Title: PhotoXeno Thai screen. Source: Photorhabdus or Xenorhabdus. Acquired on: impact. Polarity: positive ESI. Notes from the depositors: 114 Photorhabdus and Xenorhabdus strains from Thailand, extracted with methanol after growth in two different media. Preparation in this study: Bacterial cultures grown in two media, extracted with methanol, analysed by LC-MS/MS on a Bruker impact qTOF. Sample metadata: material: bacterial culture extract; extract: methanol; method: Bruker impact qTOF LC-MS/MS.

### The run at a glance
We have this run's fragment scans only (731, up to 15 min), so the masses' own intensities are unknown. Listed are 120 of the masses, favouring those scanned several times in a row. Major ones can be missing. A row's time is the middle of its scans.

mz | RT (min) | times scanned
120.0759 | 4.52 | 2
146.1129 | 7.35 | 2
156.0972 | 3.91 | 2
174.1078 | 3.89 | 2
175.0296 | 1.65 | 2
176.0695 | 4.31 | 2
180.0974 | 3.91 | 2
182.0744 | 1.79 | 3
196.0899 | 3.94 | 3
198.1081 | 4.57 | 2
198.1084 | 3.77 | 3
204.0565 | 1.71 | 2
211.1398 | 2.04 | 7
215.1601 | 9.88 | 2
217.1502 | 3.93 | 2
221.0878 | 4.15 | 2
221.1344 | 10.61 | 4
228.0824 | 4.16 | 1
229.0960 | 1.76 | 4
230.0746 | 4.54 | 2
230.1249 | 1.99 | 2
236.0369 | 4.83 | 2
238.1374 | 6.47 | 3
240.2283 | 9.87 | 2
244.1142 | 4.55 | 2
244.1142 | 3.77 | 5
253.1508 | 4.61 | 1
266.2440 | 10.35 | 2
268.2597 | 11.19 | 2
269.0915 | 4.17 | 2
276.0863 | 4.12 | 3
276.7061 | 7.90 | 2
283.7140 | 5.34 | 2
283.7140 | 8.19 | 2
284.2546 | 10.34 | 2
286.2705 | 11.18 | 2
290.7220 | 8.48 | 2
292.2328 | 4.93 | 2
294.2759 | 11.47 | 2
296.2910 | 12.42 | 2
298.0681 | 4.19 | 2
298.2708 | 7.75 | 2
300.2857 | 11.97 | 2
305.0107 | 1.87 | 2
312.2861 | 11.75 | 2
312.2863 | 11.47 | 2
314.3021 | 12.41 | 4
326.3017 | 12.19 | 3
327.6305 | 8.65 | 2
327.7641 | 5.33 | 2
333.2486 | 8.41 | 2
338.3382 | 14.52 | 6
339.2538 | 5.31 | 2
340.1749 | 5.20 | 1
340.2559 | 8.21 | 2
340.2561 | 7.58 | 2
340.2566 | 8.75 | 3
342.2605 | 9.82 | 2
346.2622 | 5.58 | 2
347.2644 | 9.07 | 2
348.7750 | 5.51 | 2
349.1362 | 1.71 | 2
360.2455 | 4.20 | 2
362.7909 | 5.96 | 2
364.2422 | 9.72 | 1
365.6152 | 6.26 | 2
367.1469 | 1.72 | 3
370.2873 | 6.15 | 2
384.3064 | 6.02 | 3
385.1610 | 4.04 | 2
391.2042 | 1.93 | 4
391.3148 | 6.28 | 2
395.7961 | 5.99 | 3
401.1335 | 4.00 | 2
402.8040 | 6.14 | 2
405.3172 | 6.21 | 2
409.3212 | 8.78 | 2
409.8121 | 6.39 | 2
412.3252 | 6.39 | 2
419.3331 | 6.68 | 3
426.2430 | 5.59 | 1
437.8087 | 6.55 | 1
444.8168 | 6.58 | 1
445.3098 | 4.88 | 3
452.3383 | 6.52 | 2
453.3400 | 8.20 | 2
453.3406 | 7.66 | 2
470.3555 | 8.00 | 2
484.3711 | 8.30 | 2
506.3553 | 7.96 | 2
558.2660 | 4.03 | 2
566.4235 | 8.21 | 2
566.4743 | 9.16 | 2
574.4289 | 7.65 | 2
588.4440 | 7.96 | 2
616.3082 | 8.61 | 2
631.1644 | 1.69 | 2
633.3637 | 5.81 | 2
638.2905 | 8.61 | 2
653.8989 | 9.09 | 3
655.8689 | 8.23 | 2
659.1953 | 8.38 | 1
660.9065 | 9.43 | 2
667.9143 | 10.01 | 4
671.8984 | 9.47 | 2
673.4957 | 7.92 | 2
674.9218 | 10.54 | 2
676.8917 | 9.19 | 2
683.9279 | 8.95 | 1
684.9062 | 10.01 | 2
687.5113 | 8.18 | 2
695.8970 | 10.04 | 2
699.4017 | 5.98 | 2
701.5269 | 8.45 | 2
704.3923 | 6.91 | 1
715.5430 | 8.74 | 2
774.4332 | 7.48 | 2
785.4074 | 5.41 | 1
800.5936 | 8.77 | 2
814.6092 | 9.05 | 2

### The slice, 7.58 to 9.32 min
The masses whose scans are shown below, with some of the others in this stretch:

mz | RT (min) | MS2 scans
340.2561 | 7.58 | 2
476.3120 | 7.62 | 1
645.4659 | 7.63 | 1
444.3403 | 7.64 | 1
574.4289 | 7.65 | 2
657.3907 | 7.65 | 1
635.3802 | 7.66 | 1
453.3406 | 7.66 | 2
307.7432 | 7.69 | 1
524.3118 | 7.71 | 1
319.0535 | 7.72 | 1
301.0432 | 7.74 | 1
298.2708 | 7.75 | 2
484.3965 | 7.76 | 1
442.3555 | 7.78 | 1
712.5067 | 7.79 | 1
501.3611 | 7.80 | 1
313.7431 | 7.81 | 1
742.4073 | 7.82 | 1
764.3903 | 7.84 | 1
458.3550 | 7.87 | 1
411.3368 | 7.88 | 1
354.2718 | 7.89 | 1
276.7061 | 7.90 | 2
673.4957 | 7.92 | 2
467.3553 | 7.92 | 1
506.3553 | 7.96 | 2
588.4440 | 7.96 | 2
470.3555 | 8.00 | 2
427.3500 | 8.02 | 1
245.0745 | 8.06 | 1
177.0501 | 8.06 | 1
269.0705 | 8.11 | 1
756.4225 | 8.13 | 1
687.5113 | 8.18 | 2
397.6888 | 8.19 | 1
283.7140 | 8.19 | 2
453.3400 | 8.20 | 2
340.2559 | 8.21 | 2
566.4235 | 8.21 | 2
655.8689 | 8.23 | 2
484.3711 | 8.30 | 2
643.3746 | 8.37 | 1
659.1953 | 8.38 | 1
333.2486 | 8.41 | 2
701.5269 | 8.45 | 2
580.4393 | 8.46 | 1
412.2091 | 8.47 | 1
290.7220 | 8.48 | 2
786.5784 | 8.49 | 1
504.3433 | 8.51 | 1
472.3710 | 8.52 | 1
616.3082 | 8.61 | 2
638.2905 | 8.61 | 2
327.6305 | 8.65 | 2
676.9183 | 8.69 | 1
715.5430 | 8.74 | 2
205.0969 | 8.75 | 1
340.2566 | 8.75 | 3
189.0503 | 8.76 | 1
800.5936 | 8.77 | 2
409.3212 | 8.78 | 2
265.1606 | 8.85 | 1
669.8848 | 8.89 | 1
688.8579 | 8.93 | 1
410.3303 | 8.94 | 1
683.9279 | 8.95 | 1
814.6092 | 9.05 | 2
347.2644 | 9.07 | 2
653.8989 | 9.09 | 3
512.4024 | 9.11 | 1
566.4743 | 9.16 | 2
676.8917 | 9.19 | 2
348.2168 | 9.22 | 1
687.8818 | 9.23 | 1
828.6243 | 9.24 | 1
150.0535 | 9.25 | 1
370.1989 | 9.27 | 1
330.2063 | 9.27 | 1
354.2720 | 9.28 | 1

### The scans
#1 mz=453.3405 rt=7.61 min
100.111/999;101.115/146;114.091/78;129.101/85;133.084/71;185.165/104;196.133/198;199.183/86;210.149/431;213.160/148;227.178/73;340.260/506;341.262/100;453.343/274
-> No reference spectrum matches. Formula candidates: C24H45N4O4+, score 0.08. Low-mass fragments fit 100.111 C6H14N+.

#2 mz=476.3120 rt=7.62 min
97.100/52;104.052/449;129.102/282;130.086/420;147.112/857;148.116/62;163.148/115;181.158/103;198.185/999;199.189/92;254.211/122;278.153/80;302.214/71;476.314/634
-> Likely formula C23H45N3O5S ([M+H]+, ion C23H46N3O5S+). (p = 0.99). Class: Carboxylic acids and derivatives.
Structure candidates for C23H45N3O5S [M+H]+, most likely first: CCCCCCCCCC(O)CC(=O)NC(CCSC)C(=O)NC(CCCCN)C(=O)O (in silico) 21%; not listed 79%
Fragment ions: 476.314 = C23H46N3O5S+ (precursor); 302.214 = C16H32NO2S+; 278.153 = C11H24N3O3S+; 254.211 = C15H28NO2+; 198.185 = C12H24NO+; 181.158 = C12H21O+; 163.148 = C12H19+; 147.112 = C6H15N2O2+; 130.086 = C6H12NO2+; 129.102 = C6H13N2O+; 104.052 = C4H10NS+; 97.100 = C7H13+

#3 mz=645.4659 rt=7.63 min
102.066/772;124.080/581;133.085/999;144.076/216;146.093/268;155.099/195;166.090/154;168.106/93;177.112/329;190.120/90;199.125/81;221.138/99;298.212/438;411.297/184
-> Likely formula C35H60N6O5 ([M+H]+, ion C35H61N6O5+). (p = 0.78).
Structure candidates for C35H60N6O5 [M+H]+, most likely first: CNC(C)C(=O)NC(C(=O)N(C)C(C(=O)N(C)C(C(=O)N(C)C(C(=O)NCCc1ccccc1)C(C)C)C(C)C)C(C)C)C(C)C (in silico) 14%; not listed 86%
Fragment ions: 144.076 = C5H10N3O2+; 102.066 = C3H8N3O+

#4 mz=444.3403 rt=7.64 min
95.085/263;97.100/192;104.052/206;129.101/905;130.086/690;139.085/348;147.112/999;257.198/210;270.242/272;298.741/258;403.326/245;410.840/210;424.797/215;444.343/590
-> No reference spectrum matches. No formula scored well. Low-mass fragments fit 97.100 C7H13+.

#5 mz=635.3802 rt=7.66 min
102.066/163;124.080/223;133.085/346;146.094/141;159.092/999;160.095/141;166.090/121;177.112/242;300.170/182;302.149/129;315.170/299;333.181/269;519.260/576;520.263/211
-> Composition C28H59O15+; not identified further. A better scan would help confirm this. (p = 0.96).
Fragment ions: 519.260 = C21H43O14+; 333.181 = C23H25O2+; 315.170 = C23H23O+; 177.112 = C8H17O4+; 133.085 = C6H13O3+

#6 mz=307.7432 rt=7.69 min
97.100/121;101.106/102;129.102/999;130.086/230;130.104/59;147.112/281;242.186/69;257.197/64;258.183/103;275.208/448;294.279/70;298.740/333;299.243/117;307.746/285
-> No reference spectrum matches. No formula scored well. Low-mass fragments fit 101.106 C5H13N2+, 97.100 C7H13+.

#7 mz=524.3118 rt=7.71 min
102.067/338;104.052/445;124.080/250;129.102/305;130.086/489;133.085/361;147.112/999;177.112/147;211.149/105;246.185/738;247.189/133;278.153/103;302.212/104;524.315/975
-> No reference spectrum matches. Formula candidates: C27H46N3O5S+, score 0.27.

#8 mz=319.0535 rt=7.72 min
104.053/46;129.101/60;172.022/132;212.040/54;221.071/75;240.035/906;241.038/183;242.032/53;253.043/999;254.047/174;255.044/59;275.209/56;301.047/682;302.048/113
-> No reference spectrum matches. Formula candidates: C9H16N2NaO7S+, score 0.41; C15H15N2O2S2+, score 0.25.

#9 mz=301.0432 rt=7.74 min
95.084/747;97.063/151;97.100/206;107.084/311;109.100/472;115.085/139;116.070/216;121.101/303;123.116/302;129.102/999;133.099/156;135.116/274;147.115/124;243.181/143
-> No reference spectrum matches. No formula scored well. Low-mass fragments fit 116.070 C5H10NO2+, 115.085 C5H11N2O+, 97.100 C7H13+.

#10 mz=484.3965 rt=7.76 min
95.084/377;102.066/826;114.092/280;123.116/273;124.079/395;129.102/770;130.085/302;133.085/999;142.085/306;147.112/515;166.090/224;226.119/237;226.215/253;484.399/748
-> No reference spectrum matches. No formula scored well.

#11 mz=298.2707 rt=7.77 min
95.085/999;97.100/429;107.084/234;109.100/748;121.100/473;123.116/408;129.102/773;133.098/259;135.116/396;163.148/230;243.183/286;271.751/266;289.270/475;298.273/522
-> Tentative composition C18H36NO2+. A better scan would help confirm this. (p = 0.84).
Fragment ions: 298.273 = C18H36NO2+ (precursor); 163.148 = C12H19+; 135.116 = C10H15+; 123.116 = C9H15+; 121.100 = C9H13+; 109.100 = C8H13+; 107.084 = C8H11+; 97.100 = C7H13+; 95.085 = C7H11+

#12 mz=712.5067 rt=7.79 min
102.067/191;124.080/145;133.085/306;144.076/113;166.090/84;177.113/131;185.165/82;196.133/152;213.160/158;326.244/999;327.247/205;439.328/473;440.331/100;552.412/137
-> Tentative composition C39H66N7O5+. (p = 0.56).
Fragment ions: 213.160 = C11H21N2O2+; 196.133 = C11H18NO2+; 185.165 = C10H21N2O+; 144.076 = C5H10N3O2+; 102.067 = C3H8N3O+

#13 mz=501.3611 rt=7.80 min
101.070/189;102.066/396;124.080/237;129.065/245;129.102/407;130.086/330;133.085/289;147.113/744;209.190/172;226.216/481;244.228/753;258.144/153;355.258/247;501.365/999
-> Likely formula C25H48N4O6 ([M+H]+, ion C25H49N4O6+). (p = 0.99).
Structure candidates for C25H48N4O6 [M+H]+, most likely first: CCCCCCCCCCCC(O)CC(=O)NC(CCC(N)=O)C(=O)NC(CCCCN)C(=O)O (in silico) 15%; not listed 85%
Fragment ions: 501.365 = C25H49N4O6+ (precursor); 244.228 = C14H30NO2+; 226.216 = C14H28NO+; 209.190 = C14H25O+; 147.113 = C6H15N2O2+; 130.086 = C6H12NO2+; 129.102 = C6H13N2O+; 129.065 = C5H9N2O2+; 102.066 = C3H8N3O+; 101.070 = C4H9N2O+

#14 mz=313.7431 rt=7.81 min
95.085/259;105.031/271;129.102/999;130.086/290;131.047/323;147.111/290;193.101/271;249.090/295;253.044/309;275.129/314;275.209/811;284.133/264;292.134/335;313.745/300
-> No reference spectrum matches. No formula scored well.

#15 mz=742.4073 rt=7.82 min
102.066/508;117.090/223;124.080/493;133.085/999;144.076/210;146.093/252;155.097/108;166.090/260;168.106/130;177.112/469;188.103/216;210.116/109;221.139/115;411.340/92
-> Likely formula C37H55N7O9 ([M+H]+, ion C37H56N7O9+). (p = 0.83). Class: Peptidomimetics. A better scan would help confirm this.
Fragment ions: 188.103 = C7H14N3O3+; 144.076 = C5H10N3O2+; 117.090 = C6H13O2+; 102.066 = C3H8N3O+

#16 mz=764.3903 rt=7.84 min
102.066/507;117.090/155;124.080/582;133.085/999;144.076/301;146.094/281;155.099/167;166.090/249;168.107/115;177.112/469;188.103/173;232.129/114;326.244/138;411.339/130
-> Elutes with scan 15, and the two masses fit one molecule, C37H55N7O9, as [M+H]+ there and [M+Na]+ here. The ion is then C37H55N7NaO9+.
Fragment ions: 117.090 = C6H13O2+; 102.066 = C3H8N3O+

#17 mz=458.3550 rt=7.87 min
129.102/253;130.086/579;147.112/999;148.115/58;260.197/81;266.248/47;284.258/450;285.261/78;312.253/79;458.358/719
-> Likely formula C24H47N3O5 ([M+H]+, ion C24H48N3O5+). (p = 0.97).
Structure candidates for C24H47N3O5 [M+H]+, most likely first: CCCCCCCCCC(O)CC(=O)NC(C(=O)NC(CCCCN)C(=O)O)C(C)CC (in silico) 9%; CCCCCCCCCC(O)CC(=O)NC(CC(C)C)C(=O)NC(CCCCN)C(=O)O (in silico) 6%; not listed 85%
Fragment ions: 458.358 = C24H48N3O5+ (precursor); 312.253 = C18H34NO3+; 284.258 = C17H34NO2+; 266.248 = C17H32NO+; 260.197 = C12H26N3O3+; 147.112 = C6H15N2O2+; 130.086 = C6H12NO2+; 129.102 = C6H13N2O+

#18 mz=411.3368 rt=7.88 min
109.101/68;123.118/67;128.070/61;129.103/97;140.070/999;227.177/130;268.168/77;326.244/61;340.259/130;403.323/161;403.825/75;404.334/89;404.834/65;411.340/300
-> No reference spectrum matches. No formula scored well. Low-mass fragments fit 129.103 C6H13N2O+, 123.118 C9H15+, 109.101 C8H13+.

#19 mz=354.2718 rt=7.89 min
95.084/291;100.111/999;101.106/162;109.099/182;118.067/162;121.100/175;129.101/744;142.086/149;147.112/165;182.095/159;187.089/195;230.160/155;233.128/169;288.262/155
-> Composition C19H36N3O3+; not identified further. May be an in-source fragment. (p = 0.91).
Fragment ions: 288.262 = C15H34N3O2+; 182.095 = C13H12N+; 147.112 = C6H15N2O2+; 142.086 = C7H12NO2+; 129.101 = C6H13N2O+; 121.100 = C9H13+; 109.099 = C8H13+; 101.106 = C5H13N2+; 100.111 = C6H14N+; 95.084 = C7H11+

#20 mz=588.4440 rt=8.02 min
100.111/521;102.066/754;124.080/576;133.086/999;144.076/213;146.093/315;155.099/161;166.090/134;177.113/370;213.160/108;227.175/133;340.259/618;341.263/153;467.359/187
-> Likely formula C33H57N5O4 ([M+H]+, ion C33H58N5O4+). (p = 0.95). Class: Carboxylic acids and derivatives.
Structure candidates for C33H57N5O4 [M+H]+, most likely first: CNC(CC(C)C)C(=O)NC(C(=O)N(C)C(C(=O)N(C)C(CC(C)C)C(=O)NCCc1ccccc1)C(C)C)C(C)C 11%; not listed 89%
Fragment ions: 144.076 = C5H10N3O2+; 102.066 = C3H8N3O+; 100.111 = C6H14N+

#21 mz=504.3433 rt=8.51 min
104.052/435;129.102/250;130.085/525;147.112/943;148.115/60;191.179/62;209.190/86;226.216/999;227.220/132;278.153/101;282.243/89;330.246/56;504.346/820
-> Likely formula C25H49N3O5S ([M+H]+, ion C25H50N3O5S+). (p = 0.99). Class: Polypeptides.
Structure candidates for C25H49N3O5S [M+H]+, most likely first: CCCCCCCCCCCC(O)CC(=O)NC(CCSC)C(=O)NC(CCCCN)C(=O)O (in silico) 21%; not listed 79%
Fragment ions: 504.346 = C25H50N3O5S+ (precursor); 330.246 = C18H36NO2S+; 282.243 = C17H32NO2+; 278.153 = C11H24N3O3S+; 226.216 = C14H28NO+; 209.190 = C14H25O+; 191.179 = C14H23+; 147.112 = C6H15N2O2+; 130.085 = C6H12NO2+; 129.102 = C6H13N2O+; 104.052 = C4H10NS+

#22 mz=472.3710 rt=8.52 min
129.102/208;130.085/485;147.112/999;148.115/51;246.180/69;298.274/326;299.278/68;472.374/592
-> Likely formula C25H49N3O5 ([M+H]+, ion C25H50N3O5+). (p = 0.99). Class: Polypeptides.
Fragment ions: 472.374 = C25H50N3O5+ (precursor); 298.274 = C18H36NO2+; 246.180 = C11H24N3O3+; 147.112 = C6H15N2O2+; 130.085 = C6H12NO2+; 129.102 = C6H13N2O+

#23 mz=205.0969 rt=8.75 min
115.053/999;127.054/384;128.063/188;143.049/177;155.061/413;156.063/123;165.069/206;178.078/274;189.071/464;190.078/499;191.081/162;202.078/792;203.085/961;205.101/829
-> Tentative composition C16H13+. (p = 0.85).
Fragment ions: 205.101 = C16H13+ (precursor); 189.071 = C15H9+; 165.069 = C13H9+; 127.054 = C10H7+; 115.053 = C9H7+

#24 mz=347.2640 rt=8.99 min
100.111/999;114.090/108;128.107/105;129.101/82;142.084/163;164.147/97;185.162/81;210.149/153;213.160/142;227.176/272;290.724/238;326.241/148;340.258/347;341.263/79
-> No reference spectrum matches. No formula scored well. Low-mass fragments fit 100.111 C6H14N+.

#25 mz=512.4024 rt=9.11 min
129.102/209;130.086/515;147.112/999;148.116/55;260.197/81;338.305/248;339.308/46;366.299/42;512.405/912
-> Likely formula C28H53N3O5 ([M+H]+, ion C28H54N3O5+). (p = 0.83).
Fragment ions: 512.405 = C28H54N3O5+ (precursor); 366.299 = C22H40NO3+; 338.305 = C21H40NO2+; 147.112 = C6H15N2O2+; 130.086 = C6H12NO2+; 129.102 = C6H13N2O+

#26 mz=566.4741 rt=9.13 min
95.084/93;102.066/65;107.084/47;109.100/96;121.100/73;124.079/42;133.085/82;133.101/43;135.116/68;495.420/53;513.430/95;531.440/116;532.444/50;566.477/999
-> Likely formula C34H60O5 ([M+NH4]+, ion C34H64NO5+). (p = 0.78).
Fragment ions: 566.477 = C34H64NO5+ (precursor); 531.440 = C34H59O4+; 513.430 = C34H57O3+; 495.420 = C34H55O2+; 135.116 = C10H15+; 133.101 = C10H13+; 121.100 = C9H13+; 109.100 = C8H13+; 107.084 = C8H11+; 95.084 = C7H11+

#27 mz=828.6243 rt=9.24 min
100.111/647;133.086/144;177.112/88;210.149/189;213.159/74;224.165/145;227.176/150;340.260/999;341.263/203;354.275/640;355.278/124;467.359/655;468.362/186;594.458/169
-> Tentative composition C46H82N7O6+. (p = 0.51).
Fragment ions: 224.165 = C13H22NO2+; 213.159 = C11H21N2O2+; 210.149 = C12H20NO2+; 100.111 = C6H14N+

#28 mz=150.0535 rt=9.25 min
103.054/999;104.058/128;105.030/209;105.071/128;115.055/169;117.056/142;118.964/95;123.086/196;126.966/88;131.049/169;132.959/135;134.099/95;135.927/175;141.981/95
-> Tentative composition C8H8NO2+. Much of the strong signal is not assigned to this ion.

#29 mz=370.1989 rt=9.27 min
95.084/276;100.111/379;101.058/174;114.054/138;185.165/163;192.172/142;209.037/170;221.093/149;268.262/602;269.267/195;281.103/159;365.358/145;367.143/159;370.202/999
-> Composition C17H33NNaO4S+; not identified further. Another ion of the same compound would help confirm this.

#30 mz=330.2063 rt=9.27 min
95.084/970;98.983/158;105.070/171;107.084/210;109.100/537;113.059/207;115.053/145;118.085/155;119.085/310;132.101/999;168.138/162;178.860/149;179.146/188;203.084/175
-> Tentative composition C17H32NO3S+. Another ion of the same compound would help confirm this. (p = 0.86).
Fragment ions: 168.138 = C10H18NO+; 132.101 = C6H14NO2+; 119.085 = C9H11+; 118.085 = C5H12NO2+; 115.053 = C9H7+; 113.059 = C6H9O2+; 109.100 = C8H13+; 107.084 = C8H11+; 105.070 = C8H9+; 95.084 = C7H11+

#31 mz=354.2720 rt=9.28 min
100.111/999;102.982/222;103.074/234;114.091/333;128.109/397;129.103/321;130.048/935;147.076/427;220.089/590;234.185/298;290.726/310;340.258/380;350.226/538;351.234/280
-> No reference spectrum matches. No formula scored well. Low-mass fragments fit 100.111 C6H14N+.

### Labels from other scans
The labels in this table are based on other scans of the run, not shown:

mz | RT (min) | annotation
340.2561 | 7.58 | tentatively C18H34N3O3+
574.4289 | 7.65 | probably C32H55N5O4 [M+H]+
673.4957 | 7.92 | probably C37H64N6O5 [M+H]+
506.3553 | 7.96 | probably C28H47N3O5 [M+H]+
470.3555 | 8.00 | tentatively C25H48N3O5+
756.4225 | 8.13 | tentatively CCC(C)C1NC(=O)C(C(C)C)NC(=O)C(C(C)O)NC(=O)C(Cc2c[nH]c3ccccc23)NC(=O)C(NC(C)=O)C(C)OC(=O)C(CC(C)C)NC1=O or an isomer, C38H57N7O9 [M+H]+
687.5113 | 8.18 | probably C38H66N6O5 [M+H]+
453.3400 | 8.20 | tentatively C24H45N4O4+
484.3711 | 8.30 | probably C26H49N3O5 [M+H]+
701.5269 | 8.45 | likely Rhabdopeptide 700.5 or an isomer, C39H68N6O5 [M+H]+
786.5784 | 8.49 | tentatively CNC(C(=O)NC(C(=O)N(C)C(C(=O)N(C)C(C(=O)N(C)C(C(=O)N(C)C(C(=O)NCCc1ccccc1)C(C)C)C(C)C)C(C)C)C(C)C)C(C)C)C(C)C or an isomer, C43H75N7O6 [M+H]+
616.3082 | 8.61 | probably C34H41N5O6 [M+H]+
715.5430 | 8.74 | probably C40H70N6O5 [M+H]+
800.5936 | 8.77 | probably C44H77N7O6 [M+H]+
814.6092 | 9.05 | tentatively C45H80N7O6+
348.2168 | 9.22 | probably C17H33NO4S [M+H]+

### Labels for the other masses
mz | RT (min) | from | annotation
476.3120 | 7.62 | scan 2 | probably C23H45N3O5S [M+H]+
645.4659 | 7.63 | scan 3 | probably C35H60N6O5 [M+H]+
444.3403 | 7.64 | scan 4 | unknown
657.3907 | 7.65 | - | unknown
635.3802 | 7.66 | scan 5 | probably C28H59O15+
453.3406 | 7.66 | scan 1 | unknown
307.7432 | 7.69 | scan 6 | unknown
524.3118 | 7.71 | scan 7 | unknown
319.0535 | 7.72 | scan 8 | unknown
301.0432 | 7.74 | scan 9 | unknown
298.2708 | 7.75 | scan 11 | tentatively C18H36NO2+
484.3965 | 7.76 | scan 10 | unknown
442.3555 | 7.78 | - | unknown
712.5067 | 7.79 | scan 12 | tentatively C39H66N7O5+
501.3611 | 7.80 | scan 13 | probably C25H48N4O6 [M+H]+
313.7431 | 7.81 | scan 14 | unknown
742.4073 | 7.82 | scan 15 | probably C37H55N7O9 [M+H]+
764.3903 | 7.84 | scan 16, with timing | probably [M+Na]+ of the molecule that gives 742.4073 (C37H55N7O9)
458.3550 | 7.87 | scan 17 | probably C24H47N3O5 [M+H]+
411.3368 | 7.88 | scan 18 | unknown
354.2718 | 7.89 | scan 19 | probably C19H36N3O3+
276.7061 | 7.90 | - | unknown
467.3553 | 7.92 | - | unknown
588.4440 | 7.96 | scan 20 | probably C33H57N5O4 [M+H]+
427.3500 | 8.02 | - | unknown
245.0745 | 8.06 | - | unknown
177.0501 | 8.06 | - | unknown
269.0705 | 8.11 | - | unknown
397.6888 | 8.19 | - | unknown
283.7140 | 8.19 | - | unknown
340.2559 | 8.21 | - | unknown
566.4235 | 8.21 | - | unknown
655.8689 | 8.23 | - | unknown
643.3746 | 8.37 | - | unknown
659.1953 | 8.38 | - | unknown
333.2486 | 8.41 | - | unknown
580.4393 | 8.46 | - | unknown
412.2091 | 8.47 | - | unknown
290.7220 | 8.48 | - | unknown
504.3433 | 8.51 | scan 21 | probably C25H49N3O5S [M+H]+
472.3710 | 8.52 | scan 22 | probably C25H49N3O5 [M+H]+
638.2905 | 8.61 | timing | probably [M+Na]+ of the molecule that gives 616.3082 (C34H41N5O6)
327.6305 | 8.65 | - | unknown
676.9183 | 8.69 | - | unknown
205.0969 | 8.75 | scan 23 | tentatively C16H13+
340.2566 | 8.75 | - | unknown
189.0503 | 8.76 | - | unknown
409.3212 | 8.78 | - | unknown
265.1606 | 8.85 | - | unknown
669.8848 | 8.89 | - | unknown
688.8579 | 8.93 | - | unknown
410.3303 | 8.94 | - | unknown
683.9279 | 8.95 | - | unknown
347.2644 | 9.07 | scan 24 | unknown
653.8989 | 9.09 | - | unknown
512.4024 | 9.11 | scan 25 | probably C28H53N3O5 [M+H]+
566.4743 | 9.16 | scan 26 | probably C34H60O5 [M+NH4]+
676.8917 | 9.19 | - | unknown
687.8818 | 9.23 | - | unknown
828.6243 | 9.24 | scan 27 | tentatively C46H82N7O6+
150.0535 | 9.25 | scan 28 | tentatively C8H8NO2+ (the spectrum may be mixed)
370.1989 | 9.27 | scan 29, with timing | probably [M+Na]+ of the molecule that gives 348.2168 (C17H33NO4S)
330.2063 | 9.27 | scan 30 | tentatively C17H32NO3S+
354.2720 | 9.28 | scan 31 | unknown

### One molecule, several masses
- At 7.82 min, 2 masses probably come from one molecule, C37H55N7O9: 742.4073 [M+H]+ and 764.3903 [M+Na]+.
- At 8.61 min, 2 masses probably come from one molecule, C34H41N5O6: 616.3082 [M+H]+ and 638.2905 [M+Na]+.
- At 9.22 min, 2 masses probably come from one molecule, C17H33NO4S: 348.2168 [M+H]+ and 370.1989 [M+Na]+.